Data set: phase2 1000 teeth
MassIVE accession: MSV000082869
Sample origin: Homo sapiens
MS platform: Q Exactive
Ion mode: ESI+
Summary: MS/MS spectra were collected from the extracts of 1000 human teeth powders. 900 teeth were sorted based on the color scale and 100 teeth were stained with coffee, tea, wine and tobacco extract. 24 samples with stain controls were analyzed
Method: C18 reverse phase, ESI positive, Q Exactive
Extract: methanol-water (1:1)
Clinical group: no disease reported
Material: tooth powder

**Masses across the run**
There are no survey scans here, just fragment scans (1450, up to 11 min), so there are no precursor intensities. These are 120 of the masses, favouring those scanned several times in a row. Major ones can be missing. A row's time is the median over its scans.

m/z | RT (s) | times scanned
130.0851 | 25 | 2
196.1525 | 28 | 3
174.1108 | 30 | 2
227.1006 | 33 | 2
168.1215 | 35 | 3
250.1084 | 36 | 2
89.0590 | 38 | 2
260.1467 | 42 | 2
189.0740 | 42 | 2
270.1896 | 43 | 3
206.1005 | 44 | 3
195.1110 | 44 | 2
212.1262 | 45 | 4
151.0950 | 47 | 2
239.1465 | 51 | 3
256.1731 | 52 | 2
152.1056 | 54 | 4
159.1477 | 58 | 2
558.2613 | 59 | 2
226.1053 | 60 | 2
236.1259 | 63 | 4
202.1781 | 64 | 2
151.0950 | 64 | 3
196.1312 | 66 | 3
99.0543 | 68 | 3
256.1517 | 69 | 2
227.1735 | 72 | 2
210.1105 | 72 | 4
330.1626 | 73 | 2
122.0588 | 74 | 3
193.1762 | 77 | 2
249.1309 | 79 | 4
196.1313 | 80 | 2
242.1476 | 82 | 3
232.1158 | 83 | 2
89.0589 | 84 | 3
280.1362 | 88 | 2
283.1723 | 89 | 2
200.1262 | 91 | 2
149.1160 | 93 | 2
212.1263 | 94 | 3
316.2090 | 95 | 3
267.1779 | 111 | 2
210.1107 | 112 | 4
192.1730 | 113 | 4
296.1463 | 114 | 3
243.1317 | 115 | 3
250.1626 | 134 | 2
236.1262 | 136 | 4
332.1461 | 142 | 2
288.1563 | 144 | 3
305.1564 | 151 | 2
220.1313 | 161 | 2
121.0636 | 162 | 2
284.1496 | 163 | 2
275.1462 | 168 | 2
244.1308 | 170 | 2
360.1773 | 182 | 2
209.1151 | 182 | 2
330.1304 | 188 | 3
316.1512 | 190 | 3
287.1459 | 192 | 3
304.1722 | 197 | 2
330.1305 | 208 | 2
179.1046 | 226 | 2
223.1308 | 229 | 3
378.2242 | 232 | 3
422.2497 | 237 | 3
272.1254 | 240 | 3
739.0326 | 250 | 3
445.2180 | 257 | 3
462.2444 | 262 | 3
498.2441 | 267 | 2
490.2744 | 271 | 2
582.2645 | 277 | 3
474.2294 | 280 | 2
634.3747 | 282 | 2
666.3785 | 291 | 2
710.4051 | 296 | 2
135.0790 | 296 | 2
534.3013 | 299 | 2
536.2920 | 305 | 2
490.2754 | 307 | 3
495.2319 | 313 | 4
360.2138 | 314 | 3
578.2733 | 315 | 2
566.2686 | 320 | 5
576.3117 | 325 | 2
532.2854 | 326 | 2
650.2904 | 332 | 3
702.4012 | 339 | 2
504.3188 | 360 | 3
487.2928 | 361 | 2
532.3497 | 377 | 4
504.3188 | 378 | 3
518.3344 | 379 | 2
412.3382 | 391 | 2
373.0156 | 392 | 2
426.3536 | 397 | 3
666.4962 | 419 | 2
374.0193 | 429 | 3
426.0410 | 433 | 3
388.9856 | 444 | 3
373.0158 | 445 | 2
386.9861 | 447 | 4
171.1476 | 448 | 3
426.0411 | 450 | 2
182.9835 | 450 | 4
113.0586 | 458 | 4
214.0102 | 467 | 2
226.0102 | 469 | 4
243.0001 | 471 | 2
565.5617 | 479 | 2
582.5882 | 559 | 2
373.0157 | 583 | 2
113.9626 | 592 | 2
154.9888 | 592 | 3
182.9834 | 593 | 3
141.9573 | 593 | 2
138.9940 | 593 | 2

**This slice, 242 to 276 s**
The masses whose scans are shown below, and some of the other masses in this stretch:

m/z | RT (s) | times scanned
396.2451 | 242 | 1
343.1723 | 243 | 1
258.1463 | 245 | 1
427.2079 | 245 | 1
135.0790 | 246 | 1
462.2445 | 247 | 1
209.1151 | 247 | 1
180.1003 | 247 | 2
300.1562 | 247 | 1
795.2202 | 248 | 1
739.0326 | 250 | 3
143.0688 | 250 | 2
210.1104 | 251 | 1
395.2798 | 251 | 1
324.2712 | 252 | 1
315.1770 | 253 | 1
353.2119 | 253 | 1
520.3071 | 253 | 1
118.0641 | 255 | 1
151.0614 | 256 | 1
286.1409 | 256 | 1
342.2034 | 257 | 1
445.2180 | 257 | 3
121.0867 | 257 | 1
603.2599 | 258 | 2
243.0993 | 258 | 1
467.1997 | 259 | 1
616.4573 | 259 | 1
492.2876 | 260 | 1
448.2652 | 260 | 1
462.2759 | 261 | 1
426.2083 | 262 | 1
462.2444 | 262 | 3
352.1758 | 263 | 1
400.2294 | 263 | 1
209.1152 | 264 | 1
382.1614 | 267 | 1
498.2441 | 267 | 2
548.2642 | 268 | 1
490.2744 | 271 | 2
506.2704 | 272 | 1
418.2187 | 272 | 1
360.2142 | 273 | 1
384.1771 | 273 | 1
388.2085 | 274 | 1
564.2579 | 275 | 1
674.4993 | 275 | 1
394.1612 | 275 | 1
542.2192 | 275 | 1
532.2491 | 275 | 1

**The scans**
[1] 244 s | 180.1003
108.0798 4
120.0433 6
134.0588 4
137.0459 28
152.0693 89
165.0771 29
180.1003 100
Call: Fragments: 152.0693 C8H10NO2+, 134.0588 C8H8NO+, 120.0433 C7H6NO+, 108.0798 C7H10N+. Composition C10H14NO2+; not identified further. Estimated probability 1.00.

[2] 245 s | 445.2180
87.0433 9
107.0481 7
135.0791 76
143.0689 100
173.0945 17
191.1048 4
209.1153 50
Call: C25H33O7+; most likely C25H32O7 as [M+H]+. No structure assigned. Estimated probability 0.98. Likely class: Benzene and substituted derivatives.
Ranked candidates for C25H32O7 [M+H]+: 0.19 C=C(C)C(=O)OCC(O)COc1ccc(C(C)(C)c2ccc(OCC(O)CO)cc2)cc1 (in silico); 0.03 CC=CC(=O)OCC(O)COc1ccc(C(C)(C)c2ccc(OCC(O)CO)cc2)cc1 (in silico); 0.78 not listed

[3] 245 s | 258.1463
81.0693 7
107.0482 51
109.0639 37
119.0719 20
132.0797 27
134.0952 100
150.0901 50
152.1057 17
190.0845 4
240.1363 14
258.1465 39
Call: Assigned product ions: 150.0901 C9H12NO+, 134.0952 C9H12N+, 107.0482 C7H7O+. C16H20NO2+; most likely C16H19NO2 as [M+H]+. No structure assigned. Estimated probability 0.73.

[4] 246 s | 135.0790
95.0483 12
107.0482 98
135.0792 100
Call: Fragment formulas: 107.0482 C7H7O+, 95.0483 C6H7O+. Composition C9H11O+; not identified further. Estimated probability 1.00. Likely class: Phenol ethers.

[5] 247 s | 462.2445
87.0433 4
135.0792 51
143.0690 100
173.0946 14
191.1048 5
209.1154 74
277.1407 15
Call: Fragment formulas: 277.1407 C16H21O4+, 209.1154 C12H17O3+, 143.0690 C7H11O3+, 135.0792 C9H11O+. C25H36NO7+; most likely C25H32O7 as [M+NH4]+. No structure assigned. Estimated probability 0.99.
Ranked candidates for C25H32O7 [M+NH4]+: 0.23 C=C(C)C(=O)OCC(O)COc1ccc(C(C)(C)c2ccc(OCC(O)CO)cc2)cc1 (in silico); 0.77 not listed

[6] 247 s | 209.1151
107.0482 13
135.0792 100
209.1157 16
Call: Assigned product ions: 135.0792 C9H11O+, 107.0482 C7H7O+. Composition C12H17O3+; not identified further. Estimated probability 0.99.

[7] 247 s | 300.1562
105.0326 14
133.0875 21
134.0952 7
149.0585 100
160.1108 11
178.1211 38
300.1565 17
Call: Peaks explained: 178.1211 C11H16NO+, 149.0585 C9H9O2+. C18H22NO3+; most likely C18H21NO3 as [M+H]+. No structure assigned. Estimated probability 0.80.
Ranked candidates for C18H21NO3 [M+H]+: 0.12 Cc1cccc(N(CCO)CCOC(=O)c2ccccc2)c1 (in silico); 0.03 Cc1ccc(N(CCO)CCOC(=O)c2ccccc2)cc1 (in silico); 0.85 not listed

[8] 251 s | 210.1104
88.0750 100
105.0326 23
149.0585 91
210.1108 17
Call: Tentatively N,N-bis(2-hydroxyethyl)benzamide, O=C(c1ccccc1)N(CCO)CCO or a related isomer (C11H15NO3, [M+H]+). Estimated probability 0.51.
Ranked candidates for C11H15NO3 [M+H]+: 0.40 N,N-bis(2-hydroxyethyl)benzamide, O=C(c1ccccc1)N(CCO)CCO; 0.60 not listed

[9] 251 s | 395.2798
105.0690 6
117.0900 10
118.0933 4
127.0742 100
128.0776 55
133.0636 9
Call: Fragments with one fitting formula: 127.0742 C7H11O2+, 117.0900 C6H13O2+, 105.0690 C8H9+.

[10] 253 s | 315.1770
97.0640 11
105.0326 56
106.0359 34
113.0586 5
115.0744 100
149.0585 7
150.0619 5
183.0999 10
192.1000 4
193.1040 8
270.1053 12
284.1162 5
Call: Fragments with one fitting formula: 115.0744 C6H11O2+, 97.0640 C6H9O+.

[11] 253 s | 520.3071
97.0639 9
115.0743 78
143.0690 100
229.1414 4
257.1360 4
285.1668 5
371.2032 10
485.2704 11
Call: Assigned ions: 485.2704 C25H41O9+, 143.0690 C7H11O3+, 115.0743 C6H11O2+. Tentative composition C25H46NO10+. Estimated probability 0.68.

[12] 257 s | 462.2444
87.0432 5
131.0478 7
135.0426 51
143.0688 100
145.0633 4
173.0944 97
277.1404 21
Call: C25H36NO7+; most likely C25H32O7 as [M+NH4]+. No structure assigned. Estimated probability 0.99. Likely class: Benzene and substituted derivatives.
Ranked candidates for C25H32O7 [M+NH4]+: 0.22 C=C(C)C(=O)OCC(O)COc1ccc(C(C)(C)c2ccc(OCC(O)CO)cc2)cc1 (in silico); 0.78 not listed

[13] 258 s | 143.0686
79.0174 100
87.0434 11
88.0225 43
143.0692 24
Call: Composition C7H11O3+; not identified further. Possibly formed in the source. Estimated probability 0.98.

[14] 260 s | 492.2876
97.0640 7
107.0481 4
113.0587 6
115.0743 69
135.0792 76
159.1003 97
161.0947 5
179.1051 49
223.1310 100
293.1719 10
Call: Ranked ion formulas (unconfirmed): C25H43NNaO7+ 0.15. Fragments with one fitting formula: 159.1003 C8H15O3+, 135.0792 C9H11O+, 115.0743 C6H11O2+, 113.0587 C6H9O2+, 97.0640 C6H9O+.

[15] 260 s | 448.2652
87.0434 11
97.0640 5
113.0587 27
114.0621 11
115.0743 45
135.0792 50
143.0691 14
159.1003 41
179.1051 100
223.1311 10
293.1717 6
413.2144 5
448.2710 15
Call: Tentative composition C25H38NO6+. Estimated probability 0.70.

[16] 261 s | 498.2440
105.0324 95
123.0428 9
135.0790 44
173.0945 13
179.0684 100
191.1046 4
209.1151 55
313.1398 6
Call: Assigned ions: 179.0684 C10H11O3+, 105.0324 C7H5O+. Composition C28H36NO7+; not identified further. Estimated probability 0.99.

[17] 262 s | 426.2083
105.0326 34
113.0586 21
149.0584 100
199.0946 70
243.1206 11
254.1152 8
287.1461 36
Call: C21H32NO8+; most likely C21H28O8 as [M+NH4]+. No structure assigned. Estimated probability 0.85.

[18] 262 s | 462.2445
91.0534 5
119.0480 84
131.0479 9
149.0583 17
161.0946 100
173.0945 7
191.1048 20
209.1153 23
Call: Fragments: 161.0946 C11H13O+, 119.0480 C8H7O+. C25H36NO7+; most likely C25H32O7 as [M+NH4]+. No structure assigned. Estimated probability 0.95.

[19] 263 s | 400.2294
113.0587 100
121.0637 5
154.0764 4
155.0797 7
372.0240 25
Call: C20H34NO7+; most likely C20H30O7 as [M+NH4]+. No structure assigned. Estimated probability 0.97.
Ranked candidates for C20H30O7 [M+NH4]+: 0.47 C=C(C)C(=O)OCCOCCOCCOCCOCCOc1ccccc1; 0.53 not listed

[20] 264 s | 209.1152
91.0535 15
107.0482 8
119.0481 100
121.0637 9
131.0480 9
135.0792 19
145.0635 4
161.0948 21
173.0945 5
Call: Peaks explained: 161.0948 C11H13O+, 135.0792 C9H11O+, 119.0481 C8H7O+. Composition C12H17O3+; not identified further. Estimated probability 1.00.

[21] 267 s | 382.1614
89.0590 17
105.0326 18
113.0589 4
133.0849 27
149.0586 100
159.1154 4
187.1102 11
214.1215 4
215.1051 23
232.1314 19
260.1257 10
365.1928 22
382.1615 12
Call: Tentative composition C22H24NO5+. Estimated probability 0.68.

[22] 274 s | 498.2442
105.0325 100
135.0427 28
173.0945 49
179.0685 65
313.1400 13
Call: Composition C28H36NO7+; not identified further. Estimated probability 0.99.

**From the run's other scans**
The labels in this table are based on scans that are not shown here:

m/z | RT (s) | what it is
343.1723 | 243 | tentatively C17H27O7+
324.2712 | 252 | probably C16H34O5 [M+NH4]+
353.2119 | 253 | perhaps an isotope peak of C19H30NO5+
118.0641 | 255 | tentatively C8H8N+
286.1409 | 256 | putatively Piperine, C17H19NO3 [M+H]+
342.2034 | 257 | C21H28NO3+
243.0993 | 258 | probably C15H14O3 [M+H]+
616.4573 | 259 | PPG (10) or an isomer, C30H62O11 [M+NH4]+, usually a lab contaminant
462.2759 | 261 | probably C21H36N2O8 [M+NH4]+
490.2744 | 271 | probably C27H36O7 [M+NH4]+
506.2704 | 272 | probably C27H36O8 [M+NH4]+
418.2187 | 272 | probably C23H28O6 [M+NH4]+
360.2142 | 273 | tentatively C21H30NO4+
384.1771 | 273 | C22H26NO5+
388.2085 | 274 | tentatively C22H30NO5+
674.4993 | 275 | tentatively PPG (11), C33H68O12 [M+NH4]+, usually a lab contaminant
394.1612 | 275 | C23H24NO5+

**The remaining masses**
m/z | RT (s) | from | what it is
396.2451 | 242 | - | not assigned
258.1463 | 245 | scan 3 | probably C16H19NO2 [M+H]+
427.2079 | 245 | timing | probably [M+H-H2O]+ of the molecule that gives 462.2445 (C25H32O7)
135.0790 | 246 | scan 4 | C9H11O+
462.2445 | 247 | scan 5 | probably C25H32O7 [M+NH4]+
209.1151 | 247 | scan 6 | C12H17O3+
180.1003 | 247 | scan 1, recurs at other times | C10H14NO2+ (perhaps background, or a peak's tail)
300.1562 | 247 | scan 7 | probably C18H21NO3 [M+H]+
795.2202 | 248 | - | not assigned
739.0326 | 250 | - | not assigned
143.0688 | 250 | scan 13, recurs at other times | C7H11O3+ (perhaps background, or a peak's tail)
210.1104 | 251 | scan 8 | tentatively N,N-bis(2-hydroxyethyl)benzamide or an isomer, C11H15NO3 [M+H]+, usually a lab contaminant
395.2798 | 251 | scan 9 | not assigned
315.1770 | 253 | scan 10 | not assigned
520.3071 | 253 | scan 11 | tentatively C25H46NO10+
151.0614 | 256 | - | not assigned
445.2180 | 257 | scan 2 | probably C25H32O7 [M+H]+
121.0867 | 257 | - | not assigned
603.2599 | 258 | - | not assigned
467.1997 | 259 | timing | probably [M+Na]+ of the molecule that gives 445.2180 (C25H32O7)
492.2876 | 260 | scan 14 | not assigned
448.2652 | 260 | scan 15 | tentatively C25H38NO6+
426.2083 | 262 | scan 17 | probably C21H28O8 [M+NH4]+
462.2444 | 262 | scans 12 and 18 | probably C25H32O7 [M+NH4]+
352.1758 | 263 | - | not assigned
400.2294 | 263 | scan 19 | probably C20H30O7 [M+NH4]+
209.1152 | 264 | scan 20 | C12H17O3+
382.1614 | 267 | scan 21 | tentatively C22H24NO5+
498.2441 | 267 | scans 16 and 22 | C28H36NO7+
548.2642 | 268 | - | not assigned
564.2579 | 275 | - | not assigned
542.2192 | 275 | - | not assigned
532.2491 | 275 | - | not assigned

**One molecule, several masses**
- At 247 s, 2 masses probably come from one molecule, C25H32O7: 462.2445 [M+NH4]+ and 427.2079 [M+H-H2O]+.
- At 257 s, 2 masses probably come from one molecule, C25H32O7: 445.2180 [M+H]+ and 467.1997 [M+Na]+.